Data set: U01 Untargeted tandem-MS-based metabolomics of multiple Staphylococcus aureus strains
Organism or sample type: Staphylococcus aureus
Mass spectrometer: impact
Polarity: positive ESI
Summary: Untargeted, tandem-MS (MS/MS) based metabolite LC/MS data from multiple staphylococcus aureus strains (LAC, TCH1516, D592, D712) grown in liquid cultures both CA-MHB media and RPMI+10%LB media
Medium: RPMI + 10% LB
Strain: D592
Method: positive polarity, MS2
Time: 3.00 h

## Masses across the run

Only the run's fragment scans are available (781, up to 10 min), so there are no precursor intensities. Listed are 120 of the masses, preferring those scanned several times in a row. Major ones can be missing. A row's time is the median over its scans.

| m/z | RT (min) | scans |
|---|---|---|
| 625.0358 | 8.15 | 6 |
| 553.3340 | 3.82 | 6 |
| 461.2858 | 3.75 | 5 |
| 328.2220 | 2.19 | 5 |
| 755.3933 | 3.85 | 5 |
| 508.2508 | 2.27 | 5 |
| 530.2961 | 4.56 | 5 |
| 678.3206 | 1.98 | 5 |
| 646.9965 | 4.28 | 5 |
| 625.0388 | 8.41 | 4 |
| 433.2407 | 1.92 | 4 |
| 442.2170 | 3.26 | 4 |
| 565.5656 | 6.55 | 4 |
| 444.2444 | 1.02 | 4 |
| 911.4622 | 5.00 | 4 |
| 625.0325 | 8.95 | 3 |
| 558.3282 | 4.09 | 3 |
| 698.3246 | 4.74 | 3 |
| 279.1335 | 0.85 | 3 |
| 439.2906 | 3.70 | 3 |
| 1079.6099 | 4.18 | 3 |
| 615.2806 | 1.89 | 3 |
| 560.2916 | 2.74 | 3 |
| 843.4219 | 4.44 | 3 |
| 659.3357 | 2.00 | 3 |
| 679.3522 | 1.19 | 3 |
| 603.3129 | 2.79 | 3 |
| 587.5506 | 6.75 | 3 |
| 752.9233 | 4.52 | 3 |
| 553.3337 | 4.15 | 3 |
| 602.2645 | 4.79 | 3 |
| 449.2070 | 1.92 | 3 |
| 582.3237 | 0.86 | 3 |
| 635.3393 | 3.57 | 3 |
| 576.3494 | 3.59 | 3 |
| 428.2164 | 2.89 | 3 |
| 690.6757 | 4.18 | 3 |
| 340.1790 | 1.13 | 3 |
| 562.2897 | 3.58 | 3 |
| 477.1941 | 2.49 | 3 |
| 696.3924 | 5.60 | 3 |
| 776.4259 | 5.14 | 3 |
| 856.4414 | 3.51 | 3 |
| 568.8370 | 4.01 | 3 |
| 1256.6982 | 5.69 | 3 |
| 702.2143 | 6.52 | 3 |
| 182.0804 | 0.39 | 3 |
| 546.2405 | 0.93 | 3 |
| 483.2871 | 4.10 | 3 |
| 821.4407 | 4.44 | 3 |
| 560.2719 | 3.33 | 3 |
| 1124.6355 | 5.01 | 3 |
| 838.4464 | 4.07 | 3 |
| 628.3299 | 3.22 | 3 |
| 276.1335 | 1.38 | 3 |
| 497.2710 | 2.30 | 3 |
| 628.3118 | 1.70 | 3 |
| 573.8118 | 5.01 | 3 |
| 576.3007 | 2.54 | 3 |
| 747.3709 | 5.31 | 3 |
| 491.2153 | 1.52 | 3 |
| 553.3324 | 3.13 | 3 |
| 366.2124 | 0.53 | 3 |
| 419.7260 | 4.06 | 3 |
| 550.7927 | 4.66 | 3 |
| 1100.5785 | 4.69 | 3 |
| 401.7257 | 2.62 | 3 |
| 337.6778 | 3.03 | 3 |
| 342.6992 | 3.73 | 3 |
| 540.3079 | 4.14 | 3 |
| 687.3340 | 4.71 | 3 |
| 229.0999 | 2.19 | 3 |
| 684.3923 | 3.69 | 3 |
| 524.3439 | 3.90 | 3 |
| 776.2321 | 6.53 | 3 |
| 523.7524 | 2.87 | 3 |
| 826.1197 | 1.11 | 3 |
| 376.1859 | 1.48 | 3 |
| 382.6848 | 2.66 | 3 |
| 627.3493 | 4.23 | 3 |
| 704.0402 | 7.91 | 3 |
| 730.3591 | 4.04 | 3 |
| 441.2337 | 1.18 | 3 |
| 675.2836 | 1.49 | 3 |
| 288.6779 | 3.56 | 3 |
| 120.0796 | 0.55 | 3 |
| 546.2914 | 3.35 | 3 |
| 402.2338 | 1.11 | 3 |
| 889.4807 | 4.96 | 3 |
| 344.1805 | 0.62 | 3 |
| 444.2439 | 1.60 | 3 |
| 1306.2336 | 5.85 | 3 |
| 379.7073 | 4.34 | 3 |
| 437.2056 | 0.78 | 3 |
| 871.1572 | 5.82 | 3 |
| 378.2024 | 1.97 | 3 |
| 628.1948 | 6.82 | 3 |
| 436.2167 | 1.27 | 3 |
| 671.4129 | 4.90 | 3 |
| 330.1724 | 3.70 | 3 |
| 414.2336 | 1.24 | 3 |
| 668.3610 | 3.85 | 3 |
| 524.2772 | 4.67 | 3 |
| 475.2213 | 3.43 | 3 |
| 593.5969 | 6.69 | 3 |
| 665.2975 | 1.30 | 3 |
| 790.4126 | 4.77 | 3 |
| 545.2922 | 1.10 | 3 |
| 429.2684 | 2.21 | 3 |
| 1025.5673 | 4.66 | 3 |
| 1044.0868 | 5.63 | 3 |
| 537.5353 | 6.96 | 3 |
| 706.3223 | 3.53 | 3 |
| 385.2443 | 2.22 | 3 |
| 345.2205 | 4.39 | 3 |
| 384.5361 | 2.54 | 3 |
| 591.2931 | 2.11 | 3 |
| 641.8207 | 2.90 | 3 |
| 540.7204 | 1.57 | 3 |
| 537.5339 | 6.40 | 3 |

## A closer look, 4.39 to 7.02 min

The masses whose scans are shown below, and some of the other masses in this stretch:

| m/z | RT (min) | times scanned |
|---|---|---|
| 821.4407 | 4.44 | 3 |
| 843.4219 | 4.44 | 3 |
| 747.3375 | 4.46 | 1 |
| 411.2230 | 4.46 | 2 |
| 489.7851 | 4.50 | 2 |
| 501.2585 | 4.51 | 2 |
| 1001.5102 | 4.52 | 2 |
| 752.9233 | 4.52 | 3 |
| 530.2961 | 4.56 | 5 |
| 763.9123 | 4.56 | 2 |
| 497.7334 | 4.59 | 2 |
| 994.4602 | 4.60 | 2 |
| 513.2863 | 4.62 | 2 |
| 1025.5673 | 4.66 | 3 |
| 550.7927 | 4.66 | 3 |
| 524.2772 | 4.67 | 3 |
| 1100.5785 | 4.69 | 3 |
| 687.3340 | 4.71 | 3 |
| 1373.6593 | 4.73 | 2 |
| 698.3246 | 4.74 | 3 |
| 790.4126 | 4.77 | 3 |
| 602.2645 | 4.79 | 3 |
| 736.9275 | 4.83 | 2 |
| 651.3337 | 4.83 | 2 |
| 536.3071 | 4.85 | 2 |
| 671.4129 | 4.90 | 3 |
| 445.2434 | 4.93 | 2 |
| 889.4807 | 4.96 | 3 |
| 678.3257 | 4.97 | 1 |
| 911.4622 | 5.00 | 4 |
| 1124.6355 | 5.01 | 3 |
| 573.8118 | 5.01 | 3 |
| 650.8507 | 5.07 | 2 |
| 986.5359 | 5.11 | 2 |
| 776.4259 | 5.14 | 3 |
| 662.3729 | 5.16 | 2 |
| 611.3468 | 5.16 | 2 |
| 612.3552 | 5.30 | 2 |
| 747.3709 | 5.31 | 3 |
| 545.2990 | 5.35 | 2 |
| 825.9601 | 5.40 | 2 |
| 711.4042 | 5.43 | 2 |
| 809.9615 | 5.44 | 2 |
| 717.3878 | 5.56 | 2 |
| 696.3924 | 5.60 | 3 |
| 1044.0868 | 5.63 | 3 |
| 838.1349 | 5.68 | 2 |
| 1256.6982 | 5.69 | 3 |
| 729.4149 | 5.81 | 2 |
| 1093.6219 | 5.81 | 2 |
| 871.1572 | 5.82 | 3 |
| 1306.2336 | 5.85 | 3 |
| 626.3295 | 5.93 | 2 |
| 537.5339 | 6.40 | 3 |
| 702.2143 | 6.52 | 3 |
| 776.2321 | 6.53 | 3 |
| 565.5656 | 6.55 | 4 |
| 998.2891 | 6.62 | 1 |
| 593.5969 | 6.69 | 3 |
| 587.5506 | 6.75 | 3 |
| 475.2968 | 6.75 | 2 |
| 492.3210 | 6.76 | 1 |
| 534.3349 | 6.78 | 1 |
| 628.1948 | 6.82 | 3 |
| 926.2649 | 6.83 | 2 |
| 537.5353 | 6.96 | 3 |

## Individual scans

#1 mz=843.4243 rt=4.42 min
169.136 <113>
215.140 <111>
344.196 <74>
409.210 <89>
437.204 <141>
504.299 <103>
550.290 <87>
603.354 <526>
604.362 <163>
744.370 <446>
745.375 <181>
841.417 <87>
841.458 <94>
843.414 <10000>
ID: Ion C38H60N8NaO12+, likely [M+Na]+ of C38H60N8O12; structure open. This ion alone may not settle the call.
Peak assignments: m/z 843.414 precursor; m/z 215.140 C13H20NaO+

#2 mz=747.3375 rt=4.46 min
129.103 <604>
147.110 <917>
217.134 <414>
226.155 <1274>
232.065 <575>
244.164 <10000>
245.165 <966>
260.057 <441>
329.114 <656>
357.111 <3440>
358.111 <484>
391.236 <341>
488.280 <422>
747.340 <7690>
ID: Fragments with one fitting formula: 129.103 C6H13N2O+. Ranked ion formulas (unconfirmed): C43H47N4O8+, score 0.10. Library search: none.

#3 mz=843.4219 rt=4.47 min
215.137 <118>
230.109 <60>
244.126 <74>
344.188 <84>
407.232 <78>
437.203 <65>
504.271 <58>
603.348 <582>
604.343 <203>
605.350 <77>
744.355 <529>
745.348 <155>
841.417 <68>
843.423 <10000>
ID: Ion C38H60N8NaO12+, likely [M+Na]+ of C38H60N8O12; structure open. This ion alone may not settle the call.

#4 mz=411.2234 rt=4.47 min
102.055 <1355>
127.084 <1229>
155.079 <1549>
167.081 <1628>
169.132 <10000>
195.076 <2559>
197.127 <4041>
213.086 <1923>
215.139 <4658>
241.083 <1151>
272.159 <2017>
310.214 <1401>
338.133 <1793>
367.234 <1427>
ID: Precursor loses CO2 to 367.234. Fragments with one fitting formula: 102.055 C4H8NO2+. No confident formula. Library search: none.

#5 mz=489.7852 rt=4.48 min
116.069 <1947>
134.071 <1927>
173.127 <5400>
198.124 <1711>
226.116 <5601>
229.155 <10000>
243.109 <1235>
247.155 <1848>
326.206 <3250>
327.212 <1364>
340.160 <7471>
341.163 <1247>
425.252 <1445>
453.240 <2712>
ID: Fragments with one fitting formula: 116.069 C5H10NO2+. No confident formula. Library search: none.

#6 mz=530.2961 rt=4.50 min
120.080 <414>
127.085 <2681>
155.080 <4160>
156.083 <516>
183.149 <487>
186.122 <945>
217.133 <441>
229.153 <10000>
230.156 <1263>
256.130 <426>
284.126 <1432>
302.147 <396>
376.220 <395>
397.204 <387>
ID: [M+H]+ of C27H39N5O6; a weak lead is CCC(C)C(NC(=O)C1CCCN1C(=O)C(Cc1ccccc1)NC(=O)C1CCCN1C(=O)CN)C(=O)O or something close to it. Class: Polypeptides.
Structure candidates for C27H39N5O6 [M+H]+, most likely first: CCC(C)C(NC(=O)C1CCCN1C(=O)C(Cc1ccccc1)NC(=O)C1CCCN1C(=O)CN)C(=O)O: 0.29; CC(C)CC(NC(=O)C1CCCN1C(=O)C(Cc1ccccc1)NC(=O)C1CCCN1C(=O)CN)C(=O)O: 0.17; other: 0.54
Peak assignments: m/z 284.126 C17H18NO3+; m/z 229.153 C11H21N2O3+; m/z 217.133 C13H17N2O+; m/z 186.122 C8H16N3O2+; m/z 183.149 C10H19N2O+; m/z 155.080 C7H11N2O2+; m/z 127.085 C6H11N2O+; m/z 120.080 C8H10N+

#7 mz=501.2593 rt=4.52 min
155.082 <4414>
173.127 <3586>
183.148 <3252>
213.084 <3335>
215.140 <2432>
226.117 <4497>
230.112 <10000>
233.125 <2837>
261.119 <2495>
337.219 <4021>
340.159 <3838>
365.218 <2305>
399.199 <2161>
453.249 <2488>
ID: Ranked ion formulas (unconfirmed): C27H37N2O7+, score 0.12. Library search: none.

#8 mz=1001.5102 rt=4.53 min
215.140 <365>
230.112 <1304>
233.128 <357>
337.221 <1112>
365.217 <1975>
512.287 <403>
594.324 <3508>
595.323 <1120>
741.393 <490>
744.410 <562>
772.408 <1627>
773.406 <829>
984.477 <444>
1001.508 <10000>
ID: [M+H]+ of C50H68N10O12; a weak lead is CCC(C)C(NC(=O)C1CCCN1C(=O)CNC(=O)C1CCCN1C(=O)C(Cc1ccccc1)NC(=O)C1CCCN1C(=O)C(N)Cc1ccc(O)cc1)C(=O)N1CCCC1C(=O)NC(CC(N)=O)C(=O)O or something close to it. Class: Carboxylic acids and derivatives.
Structure candidates for C50H68N10O12 [M+H]+, most likely first: CCC(C)C(NC(=O)C1CCCN1C(=O)CNC(=O)C1CCCN1C(=O)C(Cc1ccccc1)NC(=O)C1CCCN1C(=O)C(N)Cc1ccc(O)cc1)C(=O)N1CCCC1C(=O)NC(CC(N)=O)C(=O)O: 0.38; other: 0.62
Peak assignments: m/z 1001.508 precursor; m/z 984.477 C50H66N9O12+ (NH3 lost); m/z 233.128 C13H17N2O2+; m/z 215.140 C10H19N2O3+

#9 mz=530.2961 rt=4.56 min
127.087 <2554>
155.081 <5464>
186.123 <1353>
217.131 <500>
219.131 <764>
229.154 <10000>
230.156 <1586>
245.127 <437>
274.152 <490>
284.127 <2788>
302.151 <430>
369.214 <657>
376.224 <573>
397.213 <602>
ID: [M+H]+ of C27H39N5O6; a weak lead is CCC(C)C(NC(=O)C1CCCN1C(=O)C(Cc1ccccc1)NC(=O)C1CCCN1C(=O)CN)C(=O)O or something close to it. Class: Polypeptides.
Structure candidates for C27H39N5O6 [M+H]+, most likely first: CCC(C)C(NC(=O)C1CCCN1C(=O)C(Cc1ccccc1)NC(=O)C1CCCN1C(=O)CN)C(=O)O: 0.29; CC(C)CC(NC(=O)C1CCCN1C(=O)C(Cc1ccccc1)NC(=O)C1CCCN1C(=O)CN)C(=O)O: 0.17; other: 0.54
Peak assignments: m/z 302.151 C16H20N3O3+; m/z 284.127 C17H18NO3+; m/z 274.152 C15H20N3O2+; m/z 245.127 C14H17N2O2+; m/z 229.154 C11H21N2O3+; m/z 186.123 C8H16N3O2+; m/z 155.081 C7H11N2O2+; m/z 127.087 C6H11N2O+

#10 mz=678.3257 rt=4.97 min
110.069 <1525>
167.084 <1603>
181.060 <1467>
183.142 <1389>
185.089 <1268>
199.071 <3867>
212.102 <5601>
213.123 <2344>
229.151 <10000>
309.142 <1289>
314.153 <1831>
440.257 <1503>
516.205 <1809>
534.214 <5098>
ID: No confident formula. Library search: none.

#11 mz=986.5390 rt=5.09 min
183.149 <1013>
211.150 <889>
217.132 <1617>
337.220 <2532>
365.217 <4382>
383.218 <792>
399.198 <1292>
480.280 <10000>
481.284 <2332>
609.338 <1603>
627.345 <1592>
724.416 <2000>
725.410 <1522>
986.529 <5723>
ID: Best ion formula, uncertain: C51H72N9O11+. This scan alone may not settle the call.
Peak assignments: m/z 986.529 precursor; m/z 217.132 C13H17N2O+; m/z 183.149 C10H19N2O+

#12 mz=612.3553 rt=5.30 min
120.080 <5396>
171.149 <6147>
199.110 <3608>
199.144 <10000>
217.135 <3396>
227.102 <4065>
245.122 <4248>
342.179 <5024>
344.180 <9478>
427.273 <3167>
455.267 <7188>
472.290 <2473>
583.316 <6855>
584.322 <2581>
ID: Precursor loses C2H4 to 584.322. Fragments with one fitting formula: 120.080 C8H10N+. Often a marker: 120.080 (phenylalanine immonium); isomers are possible. No confident formula. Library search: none.

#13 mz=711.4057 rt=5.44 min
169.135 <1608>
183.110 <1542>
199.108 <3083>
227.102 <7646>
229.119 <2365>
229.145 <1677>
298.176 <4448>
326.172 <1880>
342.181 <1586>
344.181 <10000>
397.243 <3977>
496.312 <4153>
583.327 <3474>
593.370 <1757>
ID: No confident formula. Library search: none.

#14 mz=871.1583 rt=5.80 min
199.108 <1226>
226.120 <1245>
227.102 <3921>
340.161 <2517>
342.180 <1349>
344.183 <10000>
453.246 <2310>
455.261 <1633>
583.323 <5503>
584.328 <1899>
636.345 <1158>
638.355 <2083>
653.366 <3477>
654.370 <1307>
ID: No confident formula. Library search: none.

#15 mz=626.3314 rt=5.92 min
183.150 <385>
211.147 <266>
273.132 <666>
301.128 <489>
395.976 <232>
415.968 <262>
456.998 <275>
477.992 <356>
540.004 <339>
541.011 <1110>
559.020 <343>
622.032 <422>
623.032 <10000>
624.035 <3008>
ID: Best ion formula, uncertain: C31H44N7O7+. Some main peaks are unassigned, so the spectrum may be mixed.

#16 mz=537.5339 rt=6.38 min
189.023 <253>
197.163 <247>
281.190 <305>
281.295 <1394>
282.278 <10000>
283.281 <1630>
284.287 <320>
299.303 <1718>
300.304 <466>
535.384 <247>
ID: [M+H]+ of C34H68N2O2; a weak lead is N-[2-(hexadecanoylamino)ethyl]hexadecanamide, CCCCCCCCCCCCCCCC(=O)NCCNC(=O)CCCCCCCCCCCCCCC or something close to it. Class: Fatty Acyls.
Peak assignments: m/z 299.303 C18H39N2O+; m/z 282.278 C18H36NO+; m/z 281.295 C18H37N2+

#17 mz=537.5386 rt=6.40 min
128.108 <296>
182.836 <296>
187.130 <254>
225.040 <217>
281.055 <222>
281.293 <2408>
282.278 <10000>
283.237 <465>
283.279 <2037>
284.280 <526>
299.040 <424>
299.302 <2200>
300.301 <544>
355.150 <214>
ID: [M+H]+ of C34H68N2O2; a weak lead is N-[2-(hexadecanoylamino)ethyl]hexadecanamide, CCCCCCCCCCCCCCCC(=O)NCCNC(=O)CCCCCCCCCCCCCCC or something close to it. Class: Fatty Acyls.
Peak assignments: m/z 299.302 C18H39N2O+; m/z 283.237 C16H31N2O2+; m/z 282.278 C18H36NO+; m/z 281.293 C18H37N2+

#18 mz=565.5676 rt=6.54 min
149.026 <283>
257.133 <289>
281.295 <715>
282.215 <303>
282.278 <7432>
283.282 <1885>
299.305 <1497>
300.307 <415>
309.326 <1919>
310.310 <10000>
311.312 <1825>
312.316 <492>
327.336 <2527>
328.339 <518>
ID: Likely N-[2-(hexadecanoylamino)ethyl]octadecanamide, CCCCCCCCCCCCCCCCCC(=O)NCCNC(=O)CCCCCCCCCCCCCCC or a close isomer (C36H72N2O2, [M+H]+). Class: Fatty Acyls.
Peak assignments: m/z 327.336 C20H43N2O+; m/z 310.310 C20H40NO+; m/z 309.326 C20H41N2+; m/z 299.305 C18H39N2O+; m/z 282.278 C18H36NO+; m/z 281.295 C18H37N2+

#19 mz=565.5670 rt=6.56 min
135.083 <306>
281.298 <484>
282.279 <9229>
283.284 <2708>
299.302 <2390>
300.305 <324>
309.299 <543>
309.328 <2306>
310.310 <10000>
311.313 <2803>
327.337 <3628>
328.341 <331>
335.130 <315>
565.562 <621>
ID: Likely N-[2-(hexadecanoylamino)ethyl]octadecanamide, CCCCCCCCCCCCCCCCCC(=O)NCCNC(=O)CCCCCCCCCCCCCCC or a close isomer (C36H72N2O2, [M+H]+). Class: Fatty Acyls.
Peak assignments: m/z 565.562 precursor; m/z 327.337 C20H43N2O+; m/z 310.310 C20H40NO+; m/z 299.302 C18H39N2O+; m/z 282.279 C18H36NO+

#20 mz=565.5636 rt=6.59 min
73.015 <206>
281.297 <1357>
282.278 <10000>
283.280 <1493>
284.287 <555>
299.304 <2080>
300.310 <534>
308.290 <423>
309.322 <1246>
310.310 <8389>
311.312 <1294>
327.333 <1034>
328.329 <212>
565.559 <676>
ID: Likely N-[2-(hexadecanoylamino)ethyl]octadecanamide, CCCCCCCCCCCCCCCCCC(=O)NCCNC(=O)CCCCCCCCCCCCCCC or a close isomer (C36H72N2O2, [M+H]+). Class: Fatty Acyls.
Peak assignments: m/z 565.559 precursor; m/z 327.333 C20H43N2O+; m/z 310.310 C20H40NO+; m/z 299.304 C18H39N2O+; m/z 282.278 C18H36NO+

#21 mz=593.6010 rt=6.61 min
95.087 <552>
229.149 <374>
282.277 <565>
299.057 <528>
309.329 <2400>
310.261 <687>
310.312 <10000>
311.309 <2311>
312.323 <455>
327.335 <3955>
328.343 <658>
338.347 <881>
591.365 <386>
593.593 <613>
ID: Best ion formula, uncertain: C38H77N2O2+. This scan alone may not settle the call.

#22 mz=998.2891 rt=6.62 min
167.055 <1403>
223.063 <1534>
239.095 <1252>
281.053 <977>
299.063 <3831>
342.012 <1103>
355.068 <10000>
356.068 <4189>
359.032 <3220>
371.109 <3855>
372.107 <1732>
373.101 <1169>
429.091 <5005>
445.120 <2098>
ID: Likely siloxane background ion. This scan alone may not settle the call.

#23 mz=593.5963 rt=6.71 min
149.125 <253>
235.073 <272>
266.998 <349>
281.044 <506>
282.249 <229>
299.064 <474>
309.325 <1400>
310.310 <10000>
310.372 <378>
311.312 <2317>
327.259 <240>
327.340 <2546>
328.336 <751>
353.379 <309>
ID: Likely CCCCCCCCCCCCCCCCCC(=O)NCCNC(=O)CCCCCCCCCCCCCCCCC or a close isomer (C38H76N2O2, [M+H]+). Class: Fatty Acyls.
Peak assignments: m/z 310.310 C20H40NO+; m/z 309.325 C20H41N2+

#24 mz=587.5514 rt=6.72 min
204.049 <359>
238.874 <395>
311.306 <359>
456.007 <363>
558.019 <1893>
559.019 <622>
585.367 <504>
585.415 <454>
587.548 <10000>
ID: The ion is C36H72N2NaO2+. This ion alone may not settle the call.

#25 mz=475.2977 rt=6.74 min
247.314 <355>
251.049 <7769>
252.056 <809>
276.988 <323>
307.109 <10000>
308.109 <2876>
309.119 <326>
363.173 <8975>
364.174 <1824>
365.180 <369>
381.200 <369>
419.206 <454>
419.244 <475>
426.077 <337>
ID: Ion C28H44O4P+, likely [M+H]+ of C28H43O4P; structure open.

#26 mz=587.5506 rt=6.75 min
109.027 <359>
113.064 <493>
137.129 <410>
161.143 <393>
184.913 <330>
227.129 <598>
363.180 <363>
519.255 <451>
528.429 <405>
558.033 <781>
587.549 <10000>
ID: The ion is C36H72N2NaO2+. This ion alone may not settle the call.

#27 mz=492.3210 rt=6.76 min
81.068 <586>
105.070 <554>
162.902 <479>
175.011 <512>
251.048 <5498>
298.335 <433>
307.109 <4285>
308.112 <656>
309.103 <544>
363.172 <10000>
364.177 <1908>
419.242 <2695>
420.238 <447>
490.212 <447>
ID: Elutes with scan 25, and together they fit one molecule, C28H43O4P, as [M+H]+ there and [M+NH4]+ here. Tentatively bis(2,4-ditert-butylphenyl) hydrogen phosphate, CC(C)(C)c1ccc(OP(=O)(O)Oc2ccc(C(C)(C)C)cc2C(C)(C)C)c(C(C)(C)C)c1 (C28H43O4P, [M+NH4]+). Class: Organic phosphoric acids and derivatives.
Structure candidates for C28H43O4P [M+NH4]+, most likely first: bis(2,4-ditert-butylphenyl) hydrogen phosphate, CC(C)(C)c1ccc(OP(=O)(O)Oc2ccc(C(C)(C)C)cc2C(C)(C)C)c(C(C)(C)C)c1: 0.59; bis(2,6-ditert-butylphenyl) hydrogen phosphate, CC(C)(C)c1cccc(C(C)(C)C)c1OP(=O)(O)Oc1c(C(C)(C)C)cccc1C(C)(C)C: 0.04; bis(3,5-ditert-butylphenyl) hydrogen phosphate, CC(C)(C)c1cc(OP(=O)(O)Oc2cc(C(C)(C)C)cc(C(C)(C)C)c2)cc(C(C)(C)C)c1: 0.03; other: 0.34
Peak assignments: m/z 363.172 C20H28O4P+; m/z 307.109 C16H20O4P+; m/z 105.070 C8H9+; m/z 81.068 C6H9+

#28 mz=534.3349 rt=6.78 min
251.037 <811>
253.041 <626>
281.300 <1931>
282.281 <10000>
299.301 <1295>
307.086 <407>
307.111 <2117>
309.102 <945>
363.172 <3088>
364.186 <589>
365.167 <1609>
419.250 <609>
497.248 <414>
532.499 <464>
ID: The ion is C30H49NO5P+. This scan alone may not settle the call.

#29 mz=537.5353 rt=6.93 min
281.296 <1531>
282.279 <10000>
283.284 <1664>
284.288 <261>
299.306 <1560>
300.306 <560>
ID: [M+H]+ of C34H68N2O2; a weak lead is N-[2-(hexadecanoylamino)ethyl]hexadecanamide, CCCCCCCCCCCCCCCC(=O)NCCNC(=O)CCCCCCCCCCCCCCC or something close to it. Class: Fatty Acyls.
Peak assignments: m/z 299.306 C18H39N2O+; m/z 282.279 C18H36NO+; m/z 281.296 C18H37N2+

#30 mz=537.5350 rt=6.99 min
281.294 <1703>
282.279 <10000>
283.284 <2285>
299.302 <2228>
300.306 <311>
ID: [M+H]+ of C34H68N2O2; a weak lead is N-[2-(hexadecanoylamino)ethyl]hexadecanamide, CCCCCCCCCCCCCCCC(=O)NCCNC(=O)CCCCCCCCCCCCCCC or something close to it.
Peak assignments: m/z 299.302 C18H39N2O+; m/z 282.279 C18H36NO+; m/z 281.294 C18H37N2+

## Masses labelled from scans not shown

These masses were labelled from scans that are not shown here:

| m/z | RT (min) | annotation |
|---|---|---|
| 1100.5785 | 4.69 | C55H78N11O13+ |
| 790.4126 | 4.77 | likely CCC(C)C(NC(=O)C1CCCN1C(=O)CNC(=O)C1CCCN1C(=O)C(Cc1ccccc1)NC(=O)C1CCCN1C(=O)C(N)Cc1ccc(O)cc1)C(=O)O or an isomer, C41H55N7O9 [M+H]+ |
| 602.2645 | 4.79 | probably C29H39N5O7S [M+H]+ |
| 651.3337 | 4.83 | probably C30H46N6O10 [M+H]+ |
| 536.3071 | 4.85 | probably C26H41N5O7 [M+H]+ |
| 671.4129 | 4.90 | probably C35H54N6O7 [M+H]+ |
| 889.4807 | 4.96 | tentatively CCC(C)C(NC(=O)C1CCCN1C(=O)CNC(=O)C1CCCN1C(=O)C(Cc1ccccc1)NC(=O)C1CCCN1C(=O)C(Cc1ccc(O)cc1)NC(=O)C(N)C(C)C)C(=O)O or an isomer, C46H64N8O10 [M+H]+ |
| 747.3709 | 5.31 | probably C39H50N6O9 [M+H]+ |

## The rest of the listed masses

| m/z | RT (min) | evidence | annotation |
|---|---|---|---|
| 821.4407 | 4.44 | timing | probably [M+H]+ of the molecule that gives 843.4219 (C38H60N8O12) |
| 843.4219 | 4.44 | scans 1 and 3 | probably C38H60N8O12 [M+Na]+ |
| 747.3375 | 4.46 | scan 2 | no label |
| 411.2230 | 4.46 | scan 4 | no label |
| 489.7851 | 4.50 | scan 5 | no label |
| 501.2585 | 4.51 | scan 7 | no label |
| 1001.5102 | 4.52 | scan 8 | tentatively CCC(C)C(NC(=O)C1CCCN1C(=O)CNC(=O)C1CCCN1C(=O)C(Cc1ccccc1)NC(=O)C1CCCN1C(=O)C(N)Cc1ccc(O)cc1)C(=O)N1CCCC1C(=O)NC(CC(N)=O)C(=O)O or an isomer, C50H68N10O12 [M+H]+ |
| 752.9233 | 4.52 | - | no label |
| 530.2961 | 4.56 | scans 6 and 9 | tentatively CCC(C)C(NC(=O)C1CCCN1C(=O)C(Cc1ccccc1)NC(=O)C1CCCN1C(=O)CN)C(=O)O or an isomer, C27H39N5O6 [M+H]+ |
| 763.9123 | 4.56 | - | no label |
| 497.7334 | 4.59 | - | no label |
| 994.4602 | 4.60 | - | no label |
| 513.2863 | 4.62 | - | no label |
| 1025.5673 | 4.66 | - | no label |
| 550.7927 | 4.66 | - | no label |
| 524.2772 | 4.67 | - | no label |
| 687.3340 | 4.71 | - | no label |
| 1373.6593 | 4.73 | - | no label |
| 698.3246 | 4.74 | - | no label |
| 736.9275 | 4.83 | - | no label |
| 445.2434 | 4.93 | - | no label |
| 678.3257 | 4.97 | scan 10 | no label |
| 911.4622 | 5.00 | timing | probably [M+Na]+ of the molecule that gives 889.4807 (C46H64N8O10) |
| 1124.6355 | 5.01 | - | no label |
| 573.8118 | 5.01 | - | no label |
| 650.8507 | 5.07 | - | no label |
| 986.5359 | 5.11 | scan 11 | tentatively C51H72N9O11+ |
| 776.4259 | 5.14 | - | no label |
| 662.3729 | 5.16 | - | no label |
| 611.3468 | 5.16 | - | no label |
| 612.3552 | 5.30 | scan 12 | no label |
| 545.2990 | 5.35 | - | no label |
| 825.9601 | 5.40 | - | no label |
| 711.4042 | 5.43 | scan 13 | no label |
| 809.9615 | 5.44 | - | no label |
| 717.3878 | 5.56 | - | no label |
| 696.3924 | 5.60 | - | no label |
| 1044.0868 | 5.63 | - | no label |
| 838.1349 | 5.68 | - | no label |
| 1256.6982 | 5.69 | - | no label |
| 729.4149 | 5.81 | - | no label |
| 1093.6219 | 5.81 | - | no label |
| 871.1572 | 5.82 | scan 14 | no label |
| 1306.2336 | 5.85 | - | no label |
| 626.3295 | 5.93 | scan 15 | tentatively C31H44N7O7+ (the spectrum may be mixed) |
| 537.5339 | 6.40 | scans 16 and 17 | tentatively N-[2-(hexadecanoylamino)ethyl]hexadecanamide or an isomer, C34H68N2O2 [M+H]+, usually a lab contaminant |
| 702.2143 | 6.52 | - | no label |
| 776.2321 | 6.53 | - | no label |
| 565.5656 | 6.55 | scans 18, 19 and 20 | likely N-[2-(hexadecanoylamino)ethyl]octadecanamide or an isomer, C36H72N2O2 [M+H]+, usually a lab contaminant |
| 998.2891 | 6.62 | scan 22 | probably a siloxane background ion |
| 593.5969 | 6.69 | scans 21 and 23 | likely CCCCCCCCCCCCCCCCCC(=O)NCCNC(=O)CCCCCCCCCCCCCCCCC or an isomer, C38H76N2O2 [M+H]+, usually a lab contaminant |
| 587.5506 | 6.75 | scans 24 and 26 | probably C36H72N2NaO2+ |
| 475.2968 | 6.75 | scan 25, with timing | probably [M+H]+ of the molecule that gives 492.3210 (C28H43O4P), usually a lab contaminant |
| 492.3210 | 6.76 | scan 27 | tentatively bis(2,4-ditert-butylphenyl) hydrogen phosphate, C28H43O4P [M+NH4]+, usually a lab contaminant |
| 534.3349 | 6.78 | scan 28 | probably C30H49NO5P+ |
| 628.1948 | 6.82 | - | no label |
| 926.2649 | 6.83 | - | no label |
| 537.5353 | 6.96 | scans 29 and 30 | tentatively N-[2-(hexadecanoylamino)ethyl]hexadecanamide or an isomer, C34H68N2O2 [M+H]+, usually a lab contaminant |

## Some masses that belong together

- At 4.44 min, 2 masses probably come from one molecule, C38H60N8O12: 843.4219 [M+Na]+ and 821.4407 [M+H]+.
- At 4.96 min, 2 masses probably come from one molecule, tentatively CCC(C)C(NC(=O)C1CCCN1C(=O)CNC(=O)C1CCCN1C(=O)C(Cc1ccccc1)NC(=O)C1CCCN1C(=O)C(Cc1ccc(O)cc1)NC(=O)C(N)C(C)C)C(=O)O or an isomer (C46H64N8O10): 889.4807 [M+H]+ and 911.4622 [M+Na]+.
- At 6.76 min, 2 masses probably come from one molecule, tentatively bis(2,4-ditert-butylphenyl) hydrogen phosphate (C28H43O4P), usually a lab contaminant: 492.3210 [M+NH4]+ and 475.2968 [M+H]+.